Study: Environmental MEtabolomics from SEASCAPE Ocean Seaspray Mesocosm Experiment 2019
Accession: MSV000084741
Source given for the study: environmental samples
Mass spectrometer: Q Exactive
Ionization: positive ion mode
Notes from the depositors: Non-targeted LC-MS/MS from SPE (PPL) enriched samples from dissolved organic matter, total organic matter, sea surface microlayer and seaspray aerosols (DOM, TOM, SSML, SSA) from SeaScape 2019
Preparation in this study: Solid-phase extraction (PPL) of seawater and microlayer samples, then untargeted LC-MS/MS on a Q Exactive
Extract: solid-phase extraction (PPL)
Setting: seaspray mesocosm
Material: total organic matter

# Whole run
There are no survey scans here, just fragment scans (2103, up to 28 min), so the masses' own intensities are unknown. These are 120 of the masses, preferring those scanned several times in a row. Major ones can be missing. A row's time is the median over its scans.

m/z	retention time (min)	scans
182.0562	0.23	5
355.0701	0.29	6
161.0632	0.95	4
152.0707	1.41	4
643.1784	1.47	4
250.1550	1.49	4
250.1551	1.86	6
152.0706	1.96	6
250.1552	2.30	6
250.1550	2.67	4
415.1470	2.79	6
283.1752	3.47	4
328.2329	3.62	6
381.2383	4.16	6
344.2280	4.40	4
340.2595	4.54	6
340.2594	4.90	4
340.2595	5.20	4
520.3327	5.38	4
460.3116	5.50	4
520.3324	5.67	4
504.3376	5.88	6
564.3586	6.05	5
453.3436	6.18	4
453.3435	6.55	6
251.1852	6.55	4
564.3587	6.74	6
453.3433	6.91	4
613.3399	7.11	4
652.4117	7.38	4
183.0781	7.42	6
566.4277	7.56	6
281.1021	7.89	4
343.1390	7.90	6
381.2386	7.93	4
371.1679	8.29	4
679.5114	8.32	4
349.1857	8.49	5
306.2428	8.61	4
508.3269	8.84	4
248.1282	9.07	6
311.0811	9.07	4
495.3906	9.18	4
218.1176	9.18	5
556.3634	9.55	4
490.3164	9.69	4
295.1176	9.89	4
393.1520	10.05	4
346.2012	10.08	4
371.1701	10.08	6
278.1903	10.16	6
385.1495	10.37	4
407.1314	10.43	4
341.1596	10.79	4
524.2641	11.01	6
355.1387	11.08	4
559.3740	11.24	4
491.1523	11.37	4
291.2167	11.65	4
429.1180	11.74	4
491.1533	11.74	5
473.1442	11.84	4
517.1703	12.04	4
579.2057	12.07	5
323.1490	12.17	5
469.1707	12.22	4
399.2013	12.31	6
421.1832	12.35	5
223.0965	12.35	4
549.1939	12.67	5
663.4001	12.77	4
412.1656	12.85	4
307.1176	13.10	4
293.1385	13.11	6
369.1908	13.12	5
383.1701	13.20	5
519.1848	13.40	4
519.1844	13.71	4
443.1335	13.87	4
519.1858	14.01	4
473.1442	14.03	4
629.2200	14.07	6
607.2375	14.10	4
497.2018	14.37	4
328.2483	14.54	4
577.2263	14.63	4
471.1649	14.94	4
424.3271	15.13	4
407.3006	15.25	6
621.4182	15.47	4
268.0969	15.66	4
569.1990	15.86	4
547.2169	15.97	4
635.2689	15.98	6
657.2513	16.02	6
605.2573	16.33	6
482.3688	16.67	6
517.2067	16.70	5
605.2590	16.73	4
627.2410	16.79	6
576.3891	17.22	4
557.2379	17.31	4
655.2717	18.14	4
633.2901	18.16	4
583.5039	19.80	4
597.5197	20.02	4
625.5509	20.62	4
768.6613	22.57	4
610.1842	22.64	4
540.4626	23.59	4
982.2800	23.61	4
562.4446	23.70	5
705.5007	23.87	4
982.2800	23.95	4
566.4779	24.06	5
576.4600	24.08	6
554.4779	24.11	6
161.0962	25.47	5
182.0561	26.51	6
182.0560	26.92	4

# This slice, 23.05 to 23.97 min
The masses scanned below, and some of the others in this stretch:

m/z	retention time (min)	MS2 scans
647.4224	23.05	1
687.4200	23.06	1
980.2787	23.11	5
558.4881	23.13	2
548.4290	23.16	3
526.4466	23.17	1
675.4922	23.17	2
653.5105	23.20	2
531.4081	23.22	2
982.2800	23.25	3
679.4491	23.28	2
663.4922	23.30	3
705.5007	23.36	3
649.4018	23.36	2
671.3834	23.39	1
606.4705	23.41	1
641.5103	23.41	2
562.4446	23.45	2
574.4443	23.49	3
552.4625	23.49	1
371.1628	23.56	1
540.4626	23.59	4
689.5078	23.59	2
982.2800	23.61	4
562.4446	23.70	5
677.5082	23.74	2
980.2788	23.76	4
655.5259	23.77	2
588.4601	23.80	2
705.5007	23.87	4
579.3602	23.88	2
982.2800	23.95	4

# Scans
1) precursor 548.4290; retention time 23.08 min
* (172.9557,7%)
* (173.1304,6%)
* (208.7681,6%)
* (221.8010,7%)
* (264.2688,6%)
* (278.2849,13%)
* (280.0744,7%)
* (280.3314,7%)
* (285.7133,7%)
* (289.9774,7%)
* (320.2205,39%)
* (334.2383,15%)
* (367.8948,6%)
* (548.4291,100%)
The ion is C31H59NNaO5+. Another ion of the same compound would help confirm this.

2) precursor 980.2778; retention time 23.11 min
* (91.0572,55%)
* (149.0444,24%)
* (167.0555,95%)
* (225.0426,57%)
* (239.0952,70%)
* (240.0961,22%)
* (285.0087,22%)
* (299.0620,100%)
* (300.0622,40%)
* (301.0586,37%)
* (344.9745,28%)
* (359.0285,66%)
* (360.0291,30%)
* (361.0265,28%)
Likely siloxane background ion.

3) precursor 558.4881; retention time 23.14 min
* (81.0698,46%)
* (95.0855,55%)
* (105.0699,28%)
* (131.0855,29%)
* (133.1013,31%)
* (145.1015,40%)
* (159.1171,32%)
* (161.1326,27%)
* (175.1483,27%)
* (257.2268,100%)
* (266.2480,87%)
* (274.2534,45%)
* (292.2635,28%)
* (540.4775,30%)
Tentatively the lipid Cer 36:5;O2 (C36H63NO3, [M+H]+).
Peaks: 540.4775 C36H62NO2+ (loss of H2O) | 292.2635 C19H34NO+ | 274.2534 C19H32N+ | 266.2480 C17H32NO+ | 257.2268 C19H29+ | 175.1483 C13H19+ | 161.1326 C12H17+ | 159.1171 C12H15+ | 145.1015 C11H13+ | 133.1013 C10H13+ | 131.0855 C10H11+ | 105.0699 C8H9+ | 95.0855 C7H11+ | 81.0698 C6H9+

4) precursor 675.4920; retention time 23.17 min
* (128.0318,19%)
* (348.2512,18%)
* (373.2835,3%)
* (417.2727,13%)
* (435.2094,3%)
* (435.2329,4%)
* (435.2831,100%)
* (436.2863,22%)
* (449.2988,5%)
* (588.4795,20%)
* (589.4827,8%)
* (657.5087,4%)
C37H68N2NaO7+; most likely C37H68N2O7 as [M+Na]+. No structure assigned. Likely class: Carboxylic acids and derivatives.
Peaks: 449.2988 C23H42N2NaO5+ | 435.2831 C22H40N2NaO5+ | 417.2727 C22H38N2NaO4+ | 348.2512 C19H35NNaO3+ | 128.0318 C3H7NNaO3+
Structure candidates for C37H68N2O7 [M+Na]+, most likely first: CC(C)CCCCCCCC=CCCC(=O)OC(CCCCCCCCCCCC(C)C)CC(=O)NCC(=O)NC(CO)C(=O)O 0.45 | CCCCCC=CCCCCCCCC(=O)OC(CCCCCCCC)CCCCCCCC(=O)NCC(=O)NC(CO)C(=O)O 0.10 | CCCCCC=CCCCCCCCC(=O)OC(CCCCCCC)CCCCCCCCC(=O)NCC(=O)NC(CO)C(=O)O (in silico) 0.03 | not listed 0.42

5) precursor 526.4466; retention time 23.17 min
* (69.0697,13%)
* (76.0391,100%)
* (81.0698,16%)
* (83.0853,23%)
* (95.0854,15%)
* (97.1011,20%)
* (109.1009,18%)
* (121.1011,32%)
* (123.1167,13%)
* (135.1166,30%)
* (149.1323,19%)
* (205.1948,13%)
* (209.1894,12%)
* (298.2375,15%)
The ion is C31H60NO5+. Likely class: Carboxylic acids and derivatives.
Peaks: 298.2375 C17H32NO3+ | 209.1894 C14H25O+ | 205.1948 C15H25+ | 149.1323 C11H17+ | 135.1166 C10H15+ | 123.1167 C9H15+ | 121.1011 C9H13+ | 109.1009 C8H13+ | 97.1011 C7H13+ | 95.0854 C7H11+ | 83.0853 C6H11+ | 81.0698 C6H9+ | 76.0391 C2H6NO2+ | 69.0697 C5H9+

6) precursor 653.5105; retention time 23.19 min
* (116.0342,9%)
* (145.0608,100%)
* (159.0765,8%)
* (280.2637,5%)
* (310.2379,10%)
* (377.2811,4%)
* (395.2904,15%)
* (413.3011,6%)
Appears at about the same time as scan 4, and the two masses fit one molecule, C37H68N2O7, as [M+Na]+ there and [M+H]+ here. So this ion is probably C37H69N2O7+.
Peaks: 413.3011 C22H41N2O5+ | 395.2904 C22H39N2O4+ | 310.2379 C18H32NO3+ | 280.2637 C18H34NO+ | 159.0765 C6H11N2O3+ | 145.0608 C5H9N2O3+ | 116.0342 C4H6NO3+
Structure candidates for C37H68N2O7 [M+H]+, most likely first: CC(C)CCCCCCCC=CCCC(=O)OC(CCCCCCCCCCCC(C)C)CC(=O)NCC(=O)NC(CO)C(=O)O 0.46 | CCCCCC=CCCCCCCCC(=O)OC(CCCCCCCC)CCCCCCCC(=O)NCC(=O)NC(CO)C(=O)O 0.09 | not listed 0.45

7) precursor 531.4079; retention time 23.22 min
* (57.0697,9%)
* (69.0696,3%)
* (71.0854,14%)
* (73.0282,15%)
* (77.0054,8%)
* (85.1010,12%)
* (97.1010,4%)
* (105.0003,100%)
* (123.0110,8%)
Likely CCCCCCCCCCCCOC(=O)CCSCCC(=O)OCCCCCCC(O)CCCCC or a close isomer (C30H58O5S, [M+H]+). Likely class: Carboxylic acids and derivatives.
Peaks: 123.0110 C3H7O3S+ | 105.0003 C3H5O2S+ | 97.1010 C7H13+ | 85.1010 C6H13+ | 77.0054 C2H5OS+ | 73.0282 C3H5O2+ | 71.0854 C5H11+ | 57.0697 C4H9+

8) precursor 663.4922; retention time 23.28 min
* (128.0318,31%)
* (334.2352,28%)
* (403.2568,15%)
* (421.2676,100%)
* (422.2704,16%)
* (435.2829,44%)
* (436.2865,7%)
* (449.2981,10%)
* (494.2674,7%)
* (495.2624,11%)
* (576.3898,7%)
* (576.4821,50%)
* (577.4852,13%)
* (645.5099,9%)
C36H68N2NaO7+; most likely C36H68N2O7 as [M+Na]+. No structure assigned. Likely class: Carboxylic acids and derivatives.
Peaks: 576.4821 C32H66NO7+ (loss of C4H2NNa) | 449.2981 C23H42N2NaO5+ | 435.2829 C22H40N2NaO5+ | 421.2676 C21H38N2NaO5+ | 403.2568 C21H36N2NaO4+ | 334.2352 C18H33NNaO3+ | 128.0318 C3H7NNaO3+
Structure candidates for C36H68N2O7 [M+Na]+, most likely first: CC(C)CCCCCCCCCCCC(=O)OC(CCCCCCCCCCC(C)C)CC(=O)NCC(=O)NC(CO)C(=O)O 0.24 | Topostin D (D640), CCCCCCCCCCCCCC(CC(=O)NCC(=O)NC(CO)C(=O)O)OC(=O)CCCCCCCCCCCC(C)C 0.04 | NAGlySer 15:0/16:0, CCCCCCCCCCCCCCC(=O)OC(CCCCCCCC)CCCCCCC(=O)NCC(=O)NC(CO)C(=O)O 0.03 | not listed 0.69

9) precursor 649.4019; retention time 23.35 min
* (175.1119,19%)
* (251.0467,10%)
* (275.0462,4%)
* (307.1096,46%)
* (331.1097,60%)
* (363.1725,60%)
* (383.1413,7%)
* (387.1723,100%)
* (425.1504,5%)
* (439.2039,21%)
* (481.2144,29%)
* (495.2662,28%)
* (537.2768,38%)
Ranked ion formulas (unconfirmed): C40H58O5P+ 0.22.

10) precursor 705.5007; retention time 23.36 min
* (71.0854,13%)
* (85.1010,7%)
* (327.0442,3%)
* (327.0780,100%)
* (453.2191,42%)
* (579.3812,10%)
Tentative composition C45H70O4P+. Likely class: Organic phosphoric acids and derivatives.
Peaks: 453.2191 C27H34O4P+ | 327.0780 C18H16O4P+ | 85.1010 C6H13+ | 71.0854 C5H11+
Structure candidates for C45H69O4P [M+H]+, most likely first: tris(2-nonylphenyl) phosphate, CCCCCCCCCc1ccccc1OP(=O)(Oc1ccccc1CCCCCCCCC)Oc1ccccc1CCCCCCCCC 0.09 | tris[2-(7-methyloctyl)phenyl] phosphate, CC(C)CCCCCCc1ccccc1OP(=O)(Oc1ccccc1CCCCCCC(C)C)Oc1ccccc1CCCCCCC(C)C 0.07 | tris(4-nonylphenyl) phosphate, CCCCCCCCCc1ccc(OP(=O)(Oc2ccc(CCCCCCCCC)cc2)Oc2ccc(CCCCCCCCC)cc2)cc1 0.07 | CCCCCCC(C)(C)c1ccc(OP(=O)(Oc2ccc(C(C)(C)CCCCCC)cc2)Oc2ccc(C(C)(C)CCCCCC)cc2)cc1 (in silico) 0.04 | not listed 0.73

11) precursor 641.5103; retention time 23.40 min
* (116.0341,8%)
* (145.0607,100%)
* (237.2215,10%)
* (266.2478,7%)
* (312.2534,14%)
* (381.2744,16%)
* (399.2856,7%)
C36H69N2O7+; most likely C36H68N2O7 as [M+H]+. No structure assigned. Likely class: Carboxylic acids and derivatives.
Peaks: 399.2856 C21H39N2O5+ | 381.2744 C21H37N2O4+ | 312.2534 C18H34NO3+ | 266.2478 C17H32NO+ | 237.2215 C16H29O+ | 145.0607 C5H9N2O3+ | 116.0341 C4H6NO3+
Structure candidates for C36H68N2O7 [M+H]+, most likely first: NAGlySer 15:0/16:0, CCCCCCCCCCCCCCC(=O)OC(CCCCCCCC)CCCCCCC(=O)NCC(=O)NC(CO)C(=O)O 0.16 | CC(C)CCCCCCCCCCCC(=O)OC(CCCCCCCCCCC(C)C)CC(=O)NCC(=O)NC(CO)C(=O)O 0.15 | Topostin D (D640), CCCCCCCCCCCCCC(CC(=O)NCC(=O)NC(CO)C(=O)O)OC(=O)CCCCCCCCCCCC(C)C 0.09 | not listed 0.60

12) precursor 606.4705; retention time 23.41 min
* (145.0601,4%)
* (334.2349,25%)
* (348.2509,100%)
Tentative composition C34H65NNaO6+. Another ion of the same compound would help confirm this.
Peaks: 348.2509 C19H35NNaO3+ | 334.2349 C18H33NNaO3+

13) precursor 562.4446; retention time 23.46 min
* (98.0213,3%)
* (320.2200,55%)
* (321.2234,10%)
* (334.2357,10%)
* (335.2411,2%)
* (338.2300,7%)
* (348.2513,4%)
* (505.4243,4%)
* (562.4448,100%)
C32H61NNaO5+; most likely C32H61NO5 as [M+Na]+. No structure assigned. Likely class: Carboxylic acids and derivatives.
Peaks: 562.4448 precursor | 505.4243 C32H57O4+ | 348.2513 C19H35NNaO3+ | 338.2300 C17H33NNaO4+ | 334.2357 C18H33NNaO3+ | 320.2200 C17H31NNaO3+ | 98.0213 C2H5NNaO2+

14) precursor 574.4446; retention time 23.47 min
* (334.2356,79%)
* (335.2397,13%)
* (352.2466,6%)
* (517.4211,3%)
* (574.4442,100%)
C33H61NNaO5+; most likely C33H61NO5 as [M+Na]+. No structure assigned. Likely class: Carboxylic acids and derivatives.
Peaks: 574.4442 precursor | 517.4211 C31H58NaO4+ (loss of C2H3NO) | 352.2466 C18H35NNaO4+ | 334.2356 C18H33NNaO3+
Structure candidates for C33H61NO5 [M+Na]+, most likely first: CC(C)CCCCCCCC=CCCC(=O)OC(CCCCCCCCCCC(C)C)CC(=O)NCC(=O)O 0.24 | 2-[8-[(Z)-pentadec-9-enoyl]oxyhexadecanoylamino]acetic acid, CCCCCC=CCCCCCCCC(=O)OC(CCCCCCCC)CCCCCCC(=O)NCC(=O)O 0.13 | not listed 0.63

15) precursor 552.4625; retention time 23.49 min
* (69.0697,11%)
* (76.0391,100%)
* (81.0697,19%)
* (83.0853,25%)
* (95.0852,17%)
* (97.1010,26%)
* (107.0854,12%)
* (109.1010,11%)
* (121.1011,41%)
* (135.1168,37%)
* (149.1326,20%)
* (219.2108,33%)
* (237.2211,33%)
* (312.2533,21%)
Elutes with scan 14, and together they fit one molecule, C33H61NO5, as [M+Na]+ there and [M+H]+ here. So this ion is probably C33H62NO5+.
Peaks: 312.2533 C18H34NO3+ | 237.2211 C16H29O+ | 219.2108 C16H27+ | 149.1326 C11H17+ | 135.1168 C10H15+ | 121.1011 C9H13+ | 109.1010 C8H13+ | 107.0854 C8H11+ | 97.1010 C7H13+ | 95.0852 C7H11+ | 83.0853 C6H11+ | 81.0697 C6H9+ | 76.0391 C2H6NO2+ | 69.0697 C5H9+

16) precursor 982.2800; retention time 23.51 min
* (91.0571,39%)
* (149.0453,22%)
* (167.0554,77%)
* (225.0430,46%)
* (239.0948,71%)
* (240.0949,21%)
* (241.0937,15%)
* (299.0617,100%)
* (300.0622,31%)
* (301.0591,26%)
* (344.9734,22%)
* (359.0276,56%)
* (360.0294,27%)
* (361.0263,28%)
Likely siloxane background ion.

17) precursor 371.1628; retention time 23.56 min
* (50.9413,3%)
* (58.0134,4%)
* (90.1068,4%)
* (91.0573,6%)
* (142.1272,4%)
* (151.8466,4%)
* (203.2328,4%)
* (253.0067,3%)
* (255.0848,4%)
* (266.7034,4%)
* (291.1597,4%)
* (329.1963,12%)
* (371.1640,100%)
Likely siloxane background ion. This scan alone may not settle the call.

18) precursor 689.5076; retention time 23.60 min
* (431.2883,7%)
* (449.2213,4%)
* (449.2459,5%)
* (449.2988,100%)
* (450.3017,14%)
C38H70N2NaO7+; most likely C38H70N2O7 as [M+Na]+. No structure assigned. Likely class: Carboxylic acids and derivatives.
Peaks: 449.2988 C23H42N2NaO5+ | 431.2883 C23H40N2NaO4+

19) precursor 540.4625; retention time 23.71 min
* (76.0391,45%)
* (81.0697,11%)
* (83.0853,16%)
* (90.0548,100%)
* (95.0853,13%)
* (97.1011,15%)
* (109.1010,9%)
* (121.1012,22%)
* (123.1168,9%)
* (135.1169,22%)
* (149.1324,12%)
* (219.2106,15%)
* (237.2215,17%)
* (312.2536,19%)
The ion is C32H62NO5+. Likely class: Carboxylic acids and derivatives.
Peaks: 312.2536 C18H34NO3+ | 237.2215 C16H29O+ | 219.2106 C16H27+ | 149.1324 C11H17+ | 135.1169 C10H15+ | 123.1168 C9H15+ | 121.1012 C9H13+ | 109.1010 C8H13+ | 97.1011 C7H13+ | 95.0853 C7H11+ | 90.0548 C3H8NO2+ | 83.0853 C6H11+ | 81.0697 C6H9+ | 76.0391 C2H6NO2+

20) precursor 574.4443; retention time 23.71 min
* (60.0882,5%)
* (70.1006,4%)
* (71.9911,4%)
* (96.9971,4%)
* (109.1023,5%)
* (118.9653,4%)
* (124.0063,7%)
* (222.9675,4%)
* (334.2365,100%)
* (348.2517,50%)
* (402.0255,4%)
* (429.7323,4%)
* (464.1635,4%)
C33H61NNaO5+; most likely C33H61NO5 as [M+Na]+. No structure assigned. Likely class: Carboxylic acids and derivatives. This scan alone may not settle the call.
Peaks: 348.2517 C19H35NNaO3+ | 334.2365 C20H32NO3+
Structure candidates for C33H61NO5 [M+Na]+, most likely first: CC(C)CCCCCCCC=CCCC(=O)OC(CCCCCCCCCCC(C)C)CC(=O)NCC(=O)O 0.21 | 2-[8-[(Z)-pentadec-9-enoyl]oxyhexadecanoylamino]acetic acid, CCCCCC=CCCCCCCCC(=O)OC(CCCCCCCC)CCCCCCC(=O)NCC(=O)O 0.12 | not listed 0.67

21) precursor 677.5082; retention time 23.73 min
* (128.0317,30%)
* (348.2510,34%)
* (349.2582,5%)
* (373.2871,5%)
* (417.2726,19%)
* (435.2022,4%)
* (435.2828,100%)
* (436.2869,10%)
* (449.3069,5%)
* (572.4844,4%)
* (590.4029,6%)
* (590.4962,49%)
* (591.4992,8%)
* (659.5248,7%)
C37H70N2NaO7+; most likely C37H70N2O7 as [M+Na]+. No structure assigned. Likely class: Carboxylic acids and derivatives.
Peaks: 590.4029 C32H57NNaO7+ (loss of C5H13N) | 435.2828 C22H40N2NaO5+ | 417.2726 C22H38N2NaO4+ | 349.2582 C18H37O6+ | 348.2510 C19H35NNaO3+ | 128.0317 C3H7NNaO3+
Structure candidates for C37H70N2O7 [M+Na]+, most likely first: CC(C)CCCCCCCCCCCC(=O)OC(CCCCCCCCCCCC(C)C)CC(=O)NCC(=O)NC(CO)C(=O)O 0.49 | NAGlySer 15:0/17:0, CCCCCCCCCCCCCCC(=O)OC(CCCCCCCC)CCCCCCCC(=O)NCC(=O)NC(CO)C(=O)O 0.06 | CCCC(C)CCCCCCCCCC(CC(=O)NCC(=O)NC(CO)C(=O)O)OC(=O)CCCCCCCCCCCC(C)C 0.05 | not listed 0.40

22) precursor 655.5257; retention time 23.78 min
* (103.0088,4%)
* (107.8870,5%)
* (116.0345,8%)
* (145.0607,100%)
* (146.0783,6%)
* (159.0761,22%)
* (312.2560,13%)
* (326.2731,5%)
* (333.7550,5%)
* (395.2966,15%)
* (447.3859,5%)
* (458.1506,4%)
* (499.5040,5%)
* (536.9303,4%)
Comes out with scan 21, and together they fit one molecule, C37H70N2O7, as [M+Na]+ there and [M+H]+ here. The ion is then C37H71N2O7+.
Peaks: 312.2560 C21H32N2+• | 159.0761 C6H11N2O3+ | 145.0607 C5H9N2O3+ | 116.0345 C4H6NO3+
Structure candidates for C37H70N2O7 [M+H]+, most likely first: CC(C)CCCCCCCCCCCC(=O)OC(CCCCCCCCCCCC(C)C)CC(=O)NCC(=O)NC(CO)C(=O)O 0.27 | CCCCCCCCCCCCCCCC(=O)OC(CCCCCCCCCCCCCC)C(=O)NCC(=O)NC(CO)C(=O)O 0.05 | NAGlySer 15:0/17:0, CCCCCCCCCCCCCCC(=O)OC(CCCCCCCC)CCCCCCCC(=O)NCC(=O)NC(CO)C(=O)O 0.05 | not listed 0.63

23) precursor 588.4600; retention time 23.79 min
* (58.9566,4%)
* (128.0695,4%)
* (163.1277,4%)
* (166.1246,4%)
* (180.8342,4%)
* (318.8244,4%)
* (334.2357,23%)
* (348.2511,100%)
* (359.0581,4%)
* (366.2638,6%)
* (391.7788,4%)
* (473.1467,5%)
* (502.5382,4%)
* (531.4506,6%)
Tentatively CCCCCC=CCCCCCCCC(=O)OC(CCCCCCCC)CCCCCCCC(=O)NCC(=O)O or a related isomer (C34H63NO5, [M+Na]+). Likely class: Carboxylic acids and derivatives. Another ion of the same compound would help confirm this.
Peaks: 366.2638 C21H36NO4+ | 348.2511 C19H35NNaO3+ | 334.2357 C18H33NNaO3+

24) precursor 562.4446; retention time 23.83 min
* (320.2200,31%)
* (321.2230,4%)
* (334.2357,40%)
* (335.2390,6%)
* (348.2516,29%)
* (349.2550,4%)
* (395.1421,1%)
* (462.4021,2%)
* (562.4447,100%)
C32H61NNaO5+; most likely C32H61NO5 as [M+Na]+. No structure assigned. Likely class: Carboxylic acids and derivatives.
Peaks: 562.4447 precursor | 348.2516 C19H35NNaO3+ | 334.2357 C18H33NNaO3+ | 320.2200 C17H31NNaO3+
Structure candidates for C32H61NO5 [M+Na]+, most likely first: 2-(8-tetradecanoyloxyhexadecanoylamino)acetic acid, CCCCCCCCCCCCCC(=O)OC(CCCCCCCC)CCCCCCC(=O)NCC(=O)O 0.14 | CC(C)CCCCCCCCCCC(=O)OC(CCCCCCCCCCC(C)C)CC(=O)NCC(=O)O 0.07 | CCCCCCCCCCCCCC(=O)OC(CCCCCCCCCCCCC)CC(=O)NCC(=O)O (in silico) 0.06 | not listed 0.73

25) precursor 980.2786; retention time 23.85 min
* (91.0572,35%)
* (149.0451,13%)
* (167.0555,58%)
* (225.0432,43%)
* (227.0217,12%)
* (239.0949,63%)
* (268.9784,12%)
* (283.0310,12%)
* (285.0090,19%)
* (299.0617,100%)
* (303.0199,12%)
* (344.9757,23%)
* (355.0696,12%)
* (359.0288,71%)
Likely siloxane background ion.

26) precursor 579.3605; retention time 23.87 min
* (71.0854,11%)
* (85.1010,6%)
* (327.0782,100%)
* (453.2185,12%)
C36H52O4P+; most likely C36H51O4P as [M+H]+. No structure assigned. Likely class: Organic phosphoric acids and derivatives.
Peaks: 453.2185 C27H34O4P+ | 327.0782 C18H16O4P+ | 85.1010 C6H13+ | 71.0854 C5H11+
Structure candidates for C36H51O4P [M+H]+, most likely first: bis(4-nonylphenyl) phenyl phosphate, CCCCCCCCCc1ccc(OP(=O)(Oc2ccccc2)Oc2ccc(CCCCCCCCC)cc2)cc1 0.05 | bis(2-nonylphenyl) phenyl phosphate, CCCCCCCCCc1ccccc1OP(=O)(Oc1ccccc1)Oc1ccccc1CCCCCCCCC 0.05 | not listed 0.90

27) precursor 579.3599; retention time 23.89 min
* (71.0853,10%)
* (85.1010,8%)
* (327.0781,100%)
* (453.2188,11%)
C36H52O4P+; most likely C36H51O4P as [M+H]+. No structure assigned. Likely class: Organic phosphoric acids and derivatives.
Peaks: 453.2188 C27H34O4P+ | 327.0781 C18H16O4P+ | 85.1010 C6H13+ | 71.0853 C5H11+
Structure candidates for C36H51O4P [M+H]+, most likely first: bis(4-nonylphenyl) phenyl phosphate, CCCCCCCCCc1ccc(OP(=O)(Oc2ccccc2)Oc2ccc(CCCCCCCCC)cc2)cc1 0.05 | bis(2-nonylphenyl) phenyl phosphate, CCCCCCCCCc1ccccc1OP(=O)(Oc1ccccc1)Oc1ccccc1CCCCCCCCC 0.05 | not listed 0.90

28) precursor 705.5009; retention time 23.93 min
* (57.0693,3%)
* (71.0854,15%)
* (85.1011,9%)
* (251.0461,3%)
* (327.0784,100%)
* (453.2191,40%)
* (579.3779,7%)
Tentative composition C45H70O4P+. Likely class: Organic phosphoric acids and derivatives.
Peaks: 453.2191 C27H34O4P+ | 327.0784 C18H16O4P+ | 85.1011 C6H13+ | 71.0854 C5H11+
Structure candidates for C45H69O4P [M+H]+, most likely first: tris(2-nonylphenyl) phosphate, CCCCCCCCCc1ccccc1OP(=O)(Oc1ccccc1CCCCCCCCC)Oc1ccccc1CCCCCCCCC 0.09 | tris[2-(7-methyloctyl)phenyl] phosphate, CC(C)CCCCCCc1ccccc1OP(=O)(Oc1ccccc1CCCCCCC(C)C)Oc1ccccc1CCCCCCC(C)C 0.07 | tris(4-nonylphenyl) phosphate, CCCCCCCCCc1ccc(OP(=O)(Oc2ccc(CCCCCCCCC)cc2)Oc2ccc(CCCCCCCCC)cc2)cc1 0.07 | CCCCCCC(C)(C)c1ccc(OP(=O)(Oc2ccc(C(C)(C)CCCCCC)cc2)Oc2ccc(C(C)(C)CCCCCC)cc2)cc1 (in silico) 0.04 | not listed 0.73

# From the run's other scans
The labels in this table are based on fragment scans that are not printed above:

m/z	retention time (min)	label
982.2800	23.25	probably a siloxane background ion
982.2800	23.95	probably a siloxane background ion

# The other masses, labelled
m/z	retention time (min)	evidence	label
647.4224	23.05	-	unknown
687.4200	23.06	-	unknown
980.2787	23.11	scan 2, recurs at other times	probably a siloxane background ion (perhaps background, or a peak's tail)
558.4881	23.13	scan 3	tentatively Cer 36:5;O2, C36H63NO3 [M+H]+
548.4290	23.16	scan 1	probably C31H59NNaO5+
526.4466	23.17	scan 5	C31H60NO5+
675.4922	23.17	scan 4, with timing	probably [M+Na]+ of the molecule that gives 653.5105 (C37H68N2O7)
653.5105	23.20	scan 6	probably C37H68N2O7 [M+H]+
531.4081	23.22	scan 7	likely CCCCCCCCCCCCOC(=O)CCSCCC(=O)OCCCCCCC(O)CCCCC or an isomer, C30H58O5S [M+H]+, usually a lab contaminant
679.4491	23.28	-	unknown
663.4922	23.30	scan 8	probably C36H68N2O7 [M+Na]+
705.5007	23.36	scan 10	tentatively C45H70O4P+
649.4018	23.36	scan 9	unknown
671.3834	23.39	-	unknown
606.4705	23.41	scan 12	tentatively C34H65NNaO6+
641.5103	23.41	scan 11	probably C36H68N2O7 [M+H]+
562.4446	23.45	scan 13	probably C32H61NO5 [M+Na]+
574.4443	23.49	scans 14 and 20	probably C33H61NO5 [M+Na]+
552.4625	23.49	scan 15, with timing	probably [M+H]+ of the molecule that gives 574.4443 (C33H61NO5)
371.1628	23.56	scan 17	probably a siloxane background ion
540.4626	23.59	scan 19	C32H62NO5+
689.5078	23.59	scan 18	probably C38H70N2O7 [M+Na]+
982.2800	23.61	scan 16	probably a siloxane background ion
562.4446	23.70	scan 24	probably C32H61NO5 [M+Na]+
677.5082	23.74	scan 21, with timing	probably [M+Na]+ of the molecule that gives 655.5259 (C37H70N2O7)
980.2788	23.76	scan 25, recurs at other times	probably a siloxane background ion (perhaps background, or a peak's tail)
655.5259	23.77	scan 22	probably C37H70N2O7 [M+H]+
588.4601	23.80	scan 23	tentatively CCCCCC=CCCCCCCCC(=O)OC(CCCCCCCC)CCCCCCCC(=O)NCC(=O)O or an isomer, C34H63NO5 [M+Na]+
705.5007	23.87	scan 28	tentatively C45H70O4P+
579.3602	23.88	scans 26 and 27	probably C36H51O4P [M+H]+

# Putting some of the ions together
- At 23.20 min, 2 masses probably come from one molecule, C37H68N2O7: 653.5105 [M+H]+ and 675.4922 [M+Na]+.
- At 23.49 min, 2 masses probably come from one molecule, C33H61NO5: 574.4443 [M+Na]+ and 552.4625 [M+H]+.
- At 23.77 min, 2 masses probably come from one molecule, C37H70N2O7: 655.5259 [M+H]+ and 677.5082 [M+Na]+.